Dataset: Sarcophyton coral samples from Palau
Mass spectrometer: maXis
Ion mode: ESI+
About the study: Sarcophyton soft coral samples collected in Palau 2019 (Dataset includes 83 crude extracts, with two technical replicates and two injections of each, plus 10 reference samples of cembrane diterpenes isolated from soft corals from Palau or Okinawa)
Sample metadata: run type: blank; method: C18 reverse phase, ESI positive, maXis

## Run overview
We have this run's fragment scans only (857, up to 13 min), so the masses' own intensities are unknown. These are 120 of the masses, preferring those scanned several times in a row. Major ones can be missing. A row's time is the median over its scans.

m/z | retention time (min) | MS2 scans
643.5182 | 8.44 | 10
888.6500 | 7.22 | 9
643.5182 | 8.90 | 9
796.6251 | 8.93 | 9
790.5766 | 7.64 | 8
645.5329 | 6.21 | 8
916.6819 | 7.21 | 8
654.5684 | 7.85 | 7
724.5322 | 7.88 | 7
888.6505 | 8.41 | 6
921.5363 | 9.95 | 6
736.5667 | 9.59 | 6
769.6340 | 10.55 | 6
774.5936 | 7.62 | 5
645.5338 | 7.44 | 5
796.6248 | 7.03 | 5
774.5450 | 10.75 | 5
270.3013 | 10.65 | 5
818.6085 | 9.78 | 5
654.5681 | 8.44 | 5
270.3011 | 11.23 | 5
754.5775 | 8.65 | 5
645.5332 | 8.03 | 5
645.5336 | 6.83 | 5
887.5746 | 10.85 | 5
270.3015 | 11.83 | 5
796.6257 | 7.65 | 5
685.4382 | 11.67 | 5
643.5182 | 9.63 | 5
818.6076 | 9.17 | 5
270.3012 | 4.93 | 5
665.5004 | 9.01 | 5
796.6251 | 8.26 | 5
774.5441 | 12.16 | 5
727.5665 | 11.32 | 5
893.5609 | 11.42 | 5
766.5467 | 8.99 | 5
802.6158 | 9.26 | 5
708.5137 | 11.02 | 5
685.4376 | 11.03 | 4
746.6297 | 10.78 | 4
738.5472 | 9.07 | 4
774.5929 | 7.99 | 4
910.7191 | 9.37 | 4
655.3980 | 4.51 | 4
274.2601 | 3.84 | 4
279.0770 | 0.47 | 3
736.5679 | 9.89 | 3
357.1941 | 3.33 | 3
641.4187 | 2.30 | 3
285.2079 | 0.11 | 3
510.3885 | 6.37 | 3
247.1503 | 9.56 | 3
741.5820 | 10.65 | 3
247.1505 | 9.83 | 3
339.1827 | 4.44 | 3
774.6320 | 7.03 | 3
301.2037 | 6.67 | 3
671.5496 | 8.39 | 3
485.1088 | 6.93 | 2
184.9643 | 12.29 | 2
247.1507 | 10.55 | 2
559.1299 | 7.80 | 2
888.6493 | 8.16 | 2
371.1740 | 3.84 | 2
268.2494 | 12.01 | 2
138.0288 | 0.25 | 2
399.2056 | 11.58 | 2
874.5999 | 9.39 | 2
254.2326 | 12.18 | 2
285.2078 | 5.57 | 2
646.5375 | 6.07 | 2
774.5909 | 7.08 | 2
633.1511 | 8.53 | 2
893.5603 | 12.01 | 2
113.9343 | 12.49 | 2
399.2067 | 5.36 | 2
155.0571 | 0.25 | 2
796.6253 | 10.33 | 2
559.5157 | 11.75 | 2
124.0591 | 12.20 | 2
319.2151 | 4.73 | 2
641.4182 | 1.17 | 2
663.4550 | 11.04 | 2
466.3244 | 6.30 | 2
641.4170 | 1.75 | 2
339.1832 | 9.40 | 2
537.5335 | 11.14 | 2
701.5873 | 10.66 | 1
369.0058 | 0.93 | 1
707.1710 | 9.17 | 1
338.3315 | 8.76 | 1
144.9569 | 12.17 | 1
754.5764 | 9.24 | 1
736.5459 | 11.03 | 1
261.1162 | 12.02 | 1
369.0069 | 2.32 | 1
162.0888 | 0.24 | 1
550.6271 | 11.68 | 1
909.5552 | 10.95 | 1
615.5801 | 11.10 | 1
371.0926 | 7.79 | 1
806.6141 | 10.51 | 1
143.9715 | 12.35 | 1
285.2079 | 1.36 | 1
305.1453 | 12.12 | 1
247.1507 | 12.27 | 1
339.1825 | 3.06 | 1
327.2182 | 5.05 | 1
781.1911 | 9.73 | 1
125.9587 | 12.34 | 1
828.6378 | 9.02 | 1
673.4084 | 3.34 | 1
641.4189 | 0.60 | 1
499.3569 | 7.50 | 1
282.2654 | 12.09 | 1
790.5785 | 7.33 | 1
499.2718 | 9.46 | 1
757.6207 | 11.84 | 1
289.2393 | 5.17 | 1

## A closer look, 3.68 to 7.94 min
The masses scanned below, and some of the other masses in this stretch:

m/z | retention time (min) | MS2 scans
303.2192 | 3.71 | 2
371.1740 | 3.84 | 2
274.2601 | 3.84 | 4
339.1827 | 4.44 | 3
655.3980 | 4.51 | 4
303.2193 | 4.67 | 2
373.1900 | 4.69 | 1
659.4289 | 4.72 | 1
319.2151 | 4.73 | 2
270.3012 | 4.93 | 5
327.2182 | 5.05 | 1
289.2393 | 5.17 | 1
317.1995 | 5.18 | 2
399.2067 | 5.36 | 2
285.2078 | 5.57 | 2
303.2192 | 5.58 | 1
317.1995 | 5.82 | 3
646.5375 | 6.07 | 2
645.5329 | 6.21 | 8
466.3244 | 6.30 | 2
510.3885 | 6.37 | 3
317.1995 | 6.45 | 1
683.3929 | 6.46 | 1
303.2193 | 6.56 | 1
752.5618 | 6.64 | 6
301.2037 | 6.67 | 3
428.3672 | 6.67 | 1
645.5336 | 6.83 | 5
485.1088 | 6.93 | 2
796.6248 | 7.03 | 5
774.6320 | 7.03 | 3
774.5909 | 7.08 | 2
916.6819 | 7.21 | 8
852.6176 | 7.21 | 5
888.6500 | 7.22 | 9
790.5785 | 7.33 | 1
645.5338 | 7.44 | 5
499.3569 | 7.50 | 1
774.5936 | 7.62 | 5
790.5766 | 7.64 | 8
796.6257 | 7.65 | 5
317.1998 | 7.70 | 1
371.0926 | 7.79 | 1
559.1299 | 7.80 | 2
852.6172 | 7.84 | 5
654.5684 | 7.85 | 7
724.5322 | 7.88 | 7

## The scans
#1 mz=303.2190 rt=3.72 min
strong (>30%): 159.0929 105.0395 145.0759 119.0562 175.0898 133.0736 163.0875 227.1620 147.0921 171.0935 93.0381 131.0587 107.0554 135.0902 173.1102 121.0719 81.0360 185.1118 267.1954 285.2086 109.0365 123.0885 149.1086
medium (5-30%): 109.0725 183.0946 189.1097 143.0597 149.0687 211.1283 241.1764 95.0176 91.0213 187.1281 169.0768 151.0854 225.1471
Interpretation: Precursor loses H2O to 285.2086. Low-mass fragments fit 147.0921 C9H11N2+, 145.0759 C9H9N2+.

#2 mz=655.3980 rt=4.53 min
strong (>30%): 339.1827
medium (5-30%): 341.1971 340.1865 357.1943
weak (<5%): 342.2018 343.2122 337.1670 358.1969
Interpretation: Best ion formula, uncertain: C40H56NaO6+.

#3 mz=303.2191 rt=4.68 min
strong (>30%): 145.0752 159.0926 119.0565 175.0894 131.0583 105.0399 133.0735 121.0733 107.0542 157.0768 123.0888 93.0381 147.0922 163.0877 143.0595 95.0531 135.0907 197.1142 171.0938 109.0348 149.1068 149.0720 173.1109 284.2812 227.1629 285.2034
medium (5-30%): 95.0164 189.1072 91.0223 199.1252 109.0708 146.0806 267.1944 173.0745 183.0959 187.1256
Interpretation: Low-mass fragments fit 149.1068 C9H13N2+, 147.0922 C9H11N2+.

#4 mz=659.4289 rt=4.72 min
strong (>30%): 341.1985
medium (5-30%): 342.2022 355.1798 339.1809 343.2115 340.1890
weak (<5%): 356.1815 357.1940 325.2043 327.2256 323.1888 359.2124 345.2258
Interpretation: Best ion formula, uncertain: C40H60NaO6+. Another ion of the same compound would help confirm this.

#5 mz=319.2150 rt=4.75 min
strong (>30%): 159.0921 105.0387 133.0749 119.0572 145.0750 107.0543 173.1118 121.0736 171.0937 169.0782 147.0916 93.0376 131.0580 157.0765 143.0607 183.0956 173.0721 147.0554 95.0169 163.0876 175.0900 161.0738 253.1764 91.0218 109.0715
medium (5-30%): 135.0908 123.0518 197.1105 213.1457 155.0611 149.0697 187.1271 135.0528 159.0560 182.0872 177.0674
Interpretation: Low-mass fragments fit 159.0921 C10H11N2+, 157.0765 C10H9N2+, 147.0916 C9H11N2+, 143.0607 C9H7N2+. Often a marker: 159.0921 (tryptophan immonium); isomers are possible.

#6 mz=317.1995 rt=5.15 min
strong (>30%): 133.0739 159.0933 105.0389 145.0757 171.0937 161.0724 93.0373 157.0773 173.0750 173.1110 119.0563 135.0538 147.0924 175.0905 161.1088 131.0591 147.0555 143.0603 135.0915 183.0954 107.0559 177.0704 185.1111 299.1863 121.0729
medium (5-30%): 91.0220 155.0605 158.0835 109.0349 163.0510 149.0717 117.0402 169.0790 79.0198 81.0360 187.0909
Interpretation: Low-mass fragments fit 145.0757 C9H9N2+, 143.0603 C9H7N2+, 135.0915 C8H11N2+.

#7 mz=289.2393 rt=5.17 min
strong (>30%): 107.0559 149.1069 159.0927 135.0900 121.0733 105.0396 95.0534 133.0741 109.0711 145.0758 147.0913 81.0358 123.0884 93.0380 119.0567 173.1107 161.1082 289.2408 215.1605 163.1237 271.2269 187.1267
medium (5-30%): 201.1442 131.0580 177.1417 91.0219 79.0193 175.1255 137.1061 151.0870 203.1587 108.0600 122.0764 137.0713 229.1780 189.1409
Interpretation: Low-mass fragments fit 149.1069 C9H13N2+, 147.0913 C9H11N2+, 145.0758 C9H9N2+.

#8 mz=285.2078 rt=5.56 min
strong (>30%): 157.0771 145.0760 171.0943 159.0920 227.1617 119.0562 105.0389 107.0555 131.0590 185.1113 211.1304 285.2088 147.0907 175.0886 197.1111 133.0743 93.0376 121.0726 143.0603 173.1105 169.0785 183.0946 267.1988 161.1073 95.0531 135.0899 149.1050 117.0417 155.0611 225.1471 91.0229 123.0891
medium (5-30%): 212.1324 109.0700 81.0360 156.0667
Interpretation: Low-mass fragments fit 161.1073 C10H13N2+, 159.0920 C10H11N2+, 145.0760 C9H9N2+, 143.0603 C9H7N2+. Often a marker: 159.0920 (tryptophan immonium); isomers are possible.

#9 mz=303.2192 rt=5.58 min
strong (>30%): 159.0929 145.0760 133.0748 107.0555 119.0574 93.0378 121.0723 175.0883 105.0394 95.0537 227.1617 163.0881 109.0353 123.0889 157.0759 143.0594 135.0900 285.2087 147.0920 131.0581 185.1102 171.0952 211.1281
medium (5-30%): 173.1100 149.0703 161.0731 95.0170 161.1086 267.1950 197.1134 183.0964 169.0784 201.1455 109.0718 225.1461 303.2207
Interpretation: Precursor loses H2O to 285.2087. Low-mass fragments fit 157.0759 C10H9N2+, 147.0920 C9H11N2+, 145.0760 C9H9N2+.

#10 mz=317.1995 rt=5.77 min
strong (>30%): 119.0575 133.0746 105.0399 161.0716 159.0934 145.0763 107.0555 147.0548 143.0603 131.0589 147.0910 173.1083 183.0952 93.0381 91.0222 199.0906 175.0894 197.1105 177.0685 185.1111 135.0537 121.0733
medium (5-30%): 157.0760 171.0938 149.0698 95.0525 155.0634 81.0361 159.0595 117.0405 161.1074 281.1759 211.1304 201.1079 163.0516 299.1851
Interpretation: Low-mass fragments fit 161.1074 C10H13N2+, 157.0760 C10H9N2+, 145.0763 C9H9N2+, 143.0603 C9H7N2+.

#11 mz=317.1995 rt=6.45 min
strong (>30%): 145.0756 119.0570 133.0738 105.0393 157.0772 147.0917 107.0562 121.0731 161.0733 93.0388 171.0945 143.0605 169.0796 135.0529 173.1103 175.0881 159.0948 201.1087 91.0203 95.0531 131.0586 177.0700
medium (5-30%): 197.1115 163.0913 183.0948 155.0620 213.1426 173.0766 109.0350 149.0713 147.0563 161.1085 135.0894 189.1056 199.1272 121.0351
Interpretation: Low-mass fragments fit 147.0917 C9H11N2+, 145.0756 C9H9N2+, 143.0605 C9H7N2+.

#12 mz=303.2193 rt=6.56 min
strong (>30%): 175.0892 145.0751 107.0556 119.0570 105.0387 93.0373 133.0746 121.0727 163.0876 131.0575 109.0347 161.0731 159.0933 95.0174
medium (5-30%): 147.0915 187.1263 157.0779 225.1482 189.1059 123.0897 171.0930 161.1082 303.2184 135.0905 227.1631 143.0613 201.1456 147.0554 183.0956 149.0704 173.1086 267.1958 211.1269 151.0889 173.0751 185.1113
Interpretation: Low-mass fragments fit 147.0915 C9H11N2+.

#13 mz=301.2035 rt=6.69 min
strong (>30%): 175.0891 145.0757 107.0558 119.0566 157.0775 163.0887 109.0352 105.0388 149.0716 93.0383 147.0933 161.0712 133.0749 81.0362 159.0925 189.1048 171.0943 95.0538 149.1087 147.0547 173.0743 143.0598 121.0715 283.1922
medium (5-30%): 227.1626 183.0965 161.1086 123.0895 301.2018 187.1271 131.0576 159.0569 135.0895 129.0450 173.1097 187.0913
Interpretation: Precursor loses H2O to 283.1922. Low-mass fragments fit 145.0757 C9H9N2+, 129.0450 C8H5N2+.

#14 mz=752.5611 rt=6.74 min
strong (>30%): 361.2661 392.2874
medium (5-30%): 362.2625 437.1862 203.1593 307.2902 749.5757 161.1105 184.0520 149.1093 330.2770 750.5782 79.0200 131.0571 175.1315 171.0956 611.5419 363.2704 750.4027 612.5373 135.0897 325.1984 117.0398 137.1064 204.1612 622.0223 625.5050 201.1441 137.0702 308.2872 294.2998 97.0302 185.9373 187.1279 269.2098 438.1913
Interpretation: Best ion formula, uncertain: C43H79NO7P+. Likely class: Glycerophospholipids.
Peaks: 611.5419: C41H71O3+; 612.5373: C40H70NO3+

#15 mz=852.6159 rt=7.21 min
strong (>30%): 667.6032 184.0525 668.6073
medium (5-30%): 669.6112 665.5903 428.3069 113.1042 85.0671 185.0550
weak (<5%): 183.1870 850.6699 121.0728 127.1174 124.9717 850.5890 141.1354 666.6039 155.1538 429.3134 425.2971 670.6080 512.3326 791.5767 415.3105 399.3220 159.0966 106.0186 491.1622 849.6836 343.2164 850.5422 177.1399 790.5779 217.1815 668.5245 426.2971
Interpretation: Best ion formula, uncertain: C48H87NO9P+.
Peaks: 667.6032: C45H79O3+

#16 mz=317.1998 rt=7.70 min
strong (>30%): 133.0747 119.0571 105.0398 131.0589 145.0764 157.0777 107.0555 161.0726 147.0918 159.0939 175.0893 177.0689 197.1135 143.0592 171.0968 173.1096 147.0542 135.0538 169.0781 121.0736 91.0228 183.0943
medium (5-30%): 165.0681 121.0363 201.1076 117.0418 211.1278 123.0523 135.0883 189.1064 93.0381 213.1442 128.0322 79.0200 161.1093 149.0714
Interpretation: Low-mass fragments fit 147.0918 C9H11N2+, 145.0764 C9H9N2+.

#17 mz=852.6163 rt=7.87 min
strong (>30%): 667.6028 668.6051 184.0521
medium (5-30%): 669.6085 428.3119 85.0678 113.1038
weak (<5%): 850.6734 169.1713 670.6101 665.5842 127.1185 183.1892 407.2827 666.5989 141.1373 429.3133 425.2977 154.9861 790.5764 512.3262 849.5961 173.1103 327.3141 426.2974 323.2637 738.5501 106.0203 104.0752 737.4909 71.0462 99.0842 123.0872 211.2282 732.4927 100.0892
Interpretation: Best ion formula, uncertain: C48H87NO9P+.
Peaks: 667.6028: C45H79O3+

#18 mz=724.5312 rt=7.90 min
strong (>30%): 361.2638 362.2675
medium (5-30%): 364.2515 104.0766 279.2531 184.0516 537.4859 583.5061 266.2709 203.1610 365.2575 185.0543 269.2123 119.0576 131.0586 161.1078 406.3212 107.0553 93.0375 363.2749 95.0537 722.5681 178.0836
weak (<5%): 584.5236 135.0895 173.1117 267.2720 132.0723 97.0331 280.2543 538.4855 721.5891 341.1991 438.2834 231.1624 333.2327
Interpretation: Best ion formula, uncertain: C41H75NO7P+. This scan alone may not settle the call.

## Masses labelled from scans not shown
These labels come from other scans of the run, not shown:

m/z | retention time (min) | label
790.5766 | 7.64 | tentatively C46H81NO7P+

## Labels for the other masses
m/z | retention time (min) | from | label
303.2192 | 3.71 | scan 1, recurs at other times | unknown (perhaps background, or a peak's tail)
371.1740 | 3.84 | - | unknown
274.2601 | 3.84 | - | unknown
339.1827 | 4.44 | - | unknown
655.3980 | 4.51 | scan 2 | tentatively C40H56NaO6+
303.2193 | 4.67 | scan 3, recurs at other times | unknown (perhaps background, or a peak's tail)
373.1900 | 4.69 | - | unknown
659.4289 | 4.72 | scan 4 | tentatively C40H60NaO6+
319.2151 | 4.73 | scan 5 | unknown
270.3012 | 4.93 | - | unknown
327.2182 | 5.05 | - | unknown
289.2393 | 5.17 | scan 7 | unknown
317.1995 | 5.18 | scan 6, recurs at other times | unknown (perhaps background, or a peak's tail)
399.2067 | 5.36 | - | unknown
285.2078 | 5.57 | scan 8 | unknown
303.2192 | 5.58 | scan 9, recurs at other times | unknown (perhaps background, or a peak's tail)
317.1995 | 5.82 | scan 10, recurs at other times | unknown (perhaps background, or a peak's tail)
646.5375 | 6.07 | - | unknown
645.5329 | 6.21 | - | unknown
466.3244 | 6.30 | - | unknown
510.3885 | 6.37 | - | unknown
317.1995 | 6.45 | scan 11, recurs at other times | unknown (perhaps background, or a peak's tail)
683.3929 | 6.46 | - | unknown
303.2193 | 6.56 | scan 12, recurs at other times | unknown (perhaps background, or a peak's tail)
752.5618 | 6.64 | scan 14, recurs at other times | tentatively C43H79NO7P+ (perhaps background, or a peak's tail)
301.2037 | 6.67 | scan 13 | unknown
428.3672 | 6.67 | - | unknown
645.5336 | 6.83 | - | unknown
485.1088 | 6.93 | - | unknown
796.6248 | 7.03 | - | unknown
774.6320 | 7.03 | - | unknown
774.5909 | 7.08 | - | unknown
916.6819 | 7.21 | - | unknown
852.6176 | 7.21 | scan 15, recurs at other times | tentatively C48H87NO9P+ (perhaps background, or a peak's tail)
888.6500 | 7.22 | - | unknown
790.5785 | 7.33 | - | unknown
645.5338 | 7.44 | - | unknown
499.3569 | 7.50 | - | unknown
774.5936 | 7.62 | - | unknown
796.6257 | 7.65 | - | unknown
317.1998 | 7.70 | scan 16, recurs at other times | unknown (perhaps background, or a peak's tail)
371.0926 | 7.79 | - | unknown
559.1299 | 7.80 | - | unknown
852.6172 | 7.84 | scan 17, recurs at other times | tentatively C48H87NO9P+ (perhaps background, or a peak's tail)
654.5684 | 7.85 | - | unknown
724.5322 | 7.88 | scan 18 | tentatively C41H75NO7P+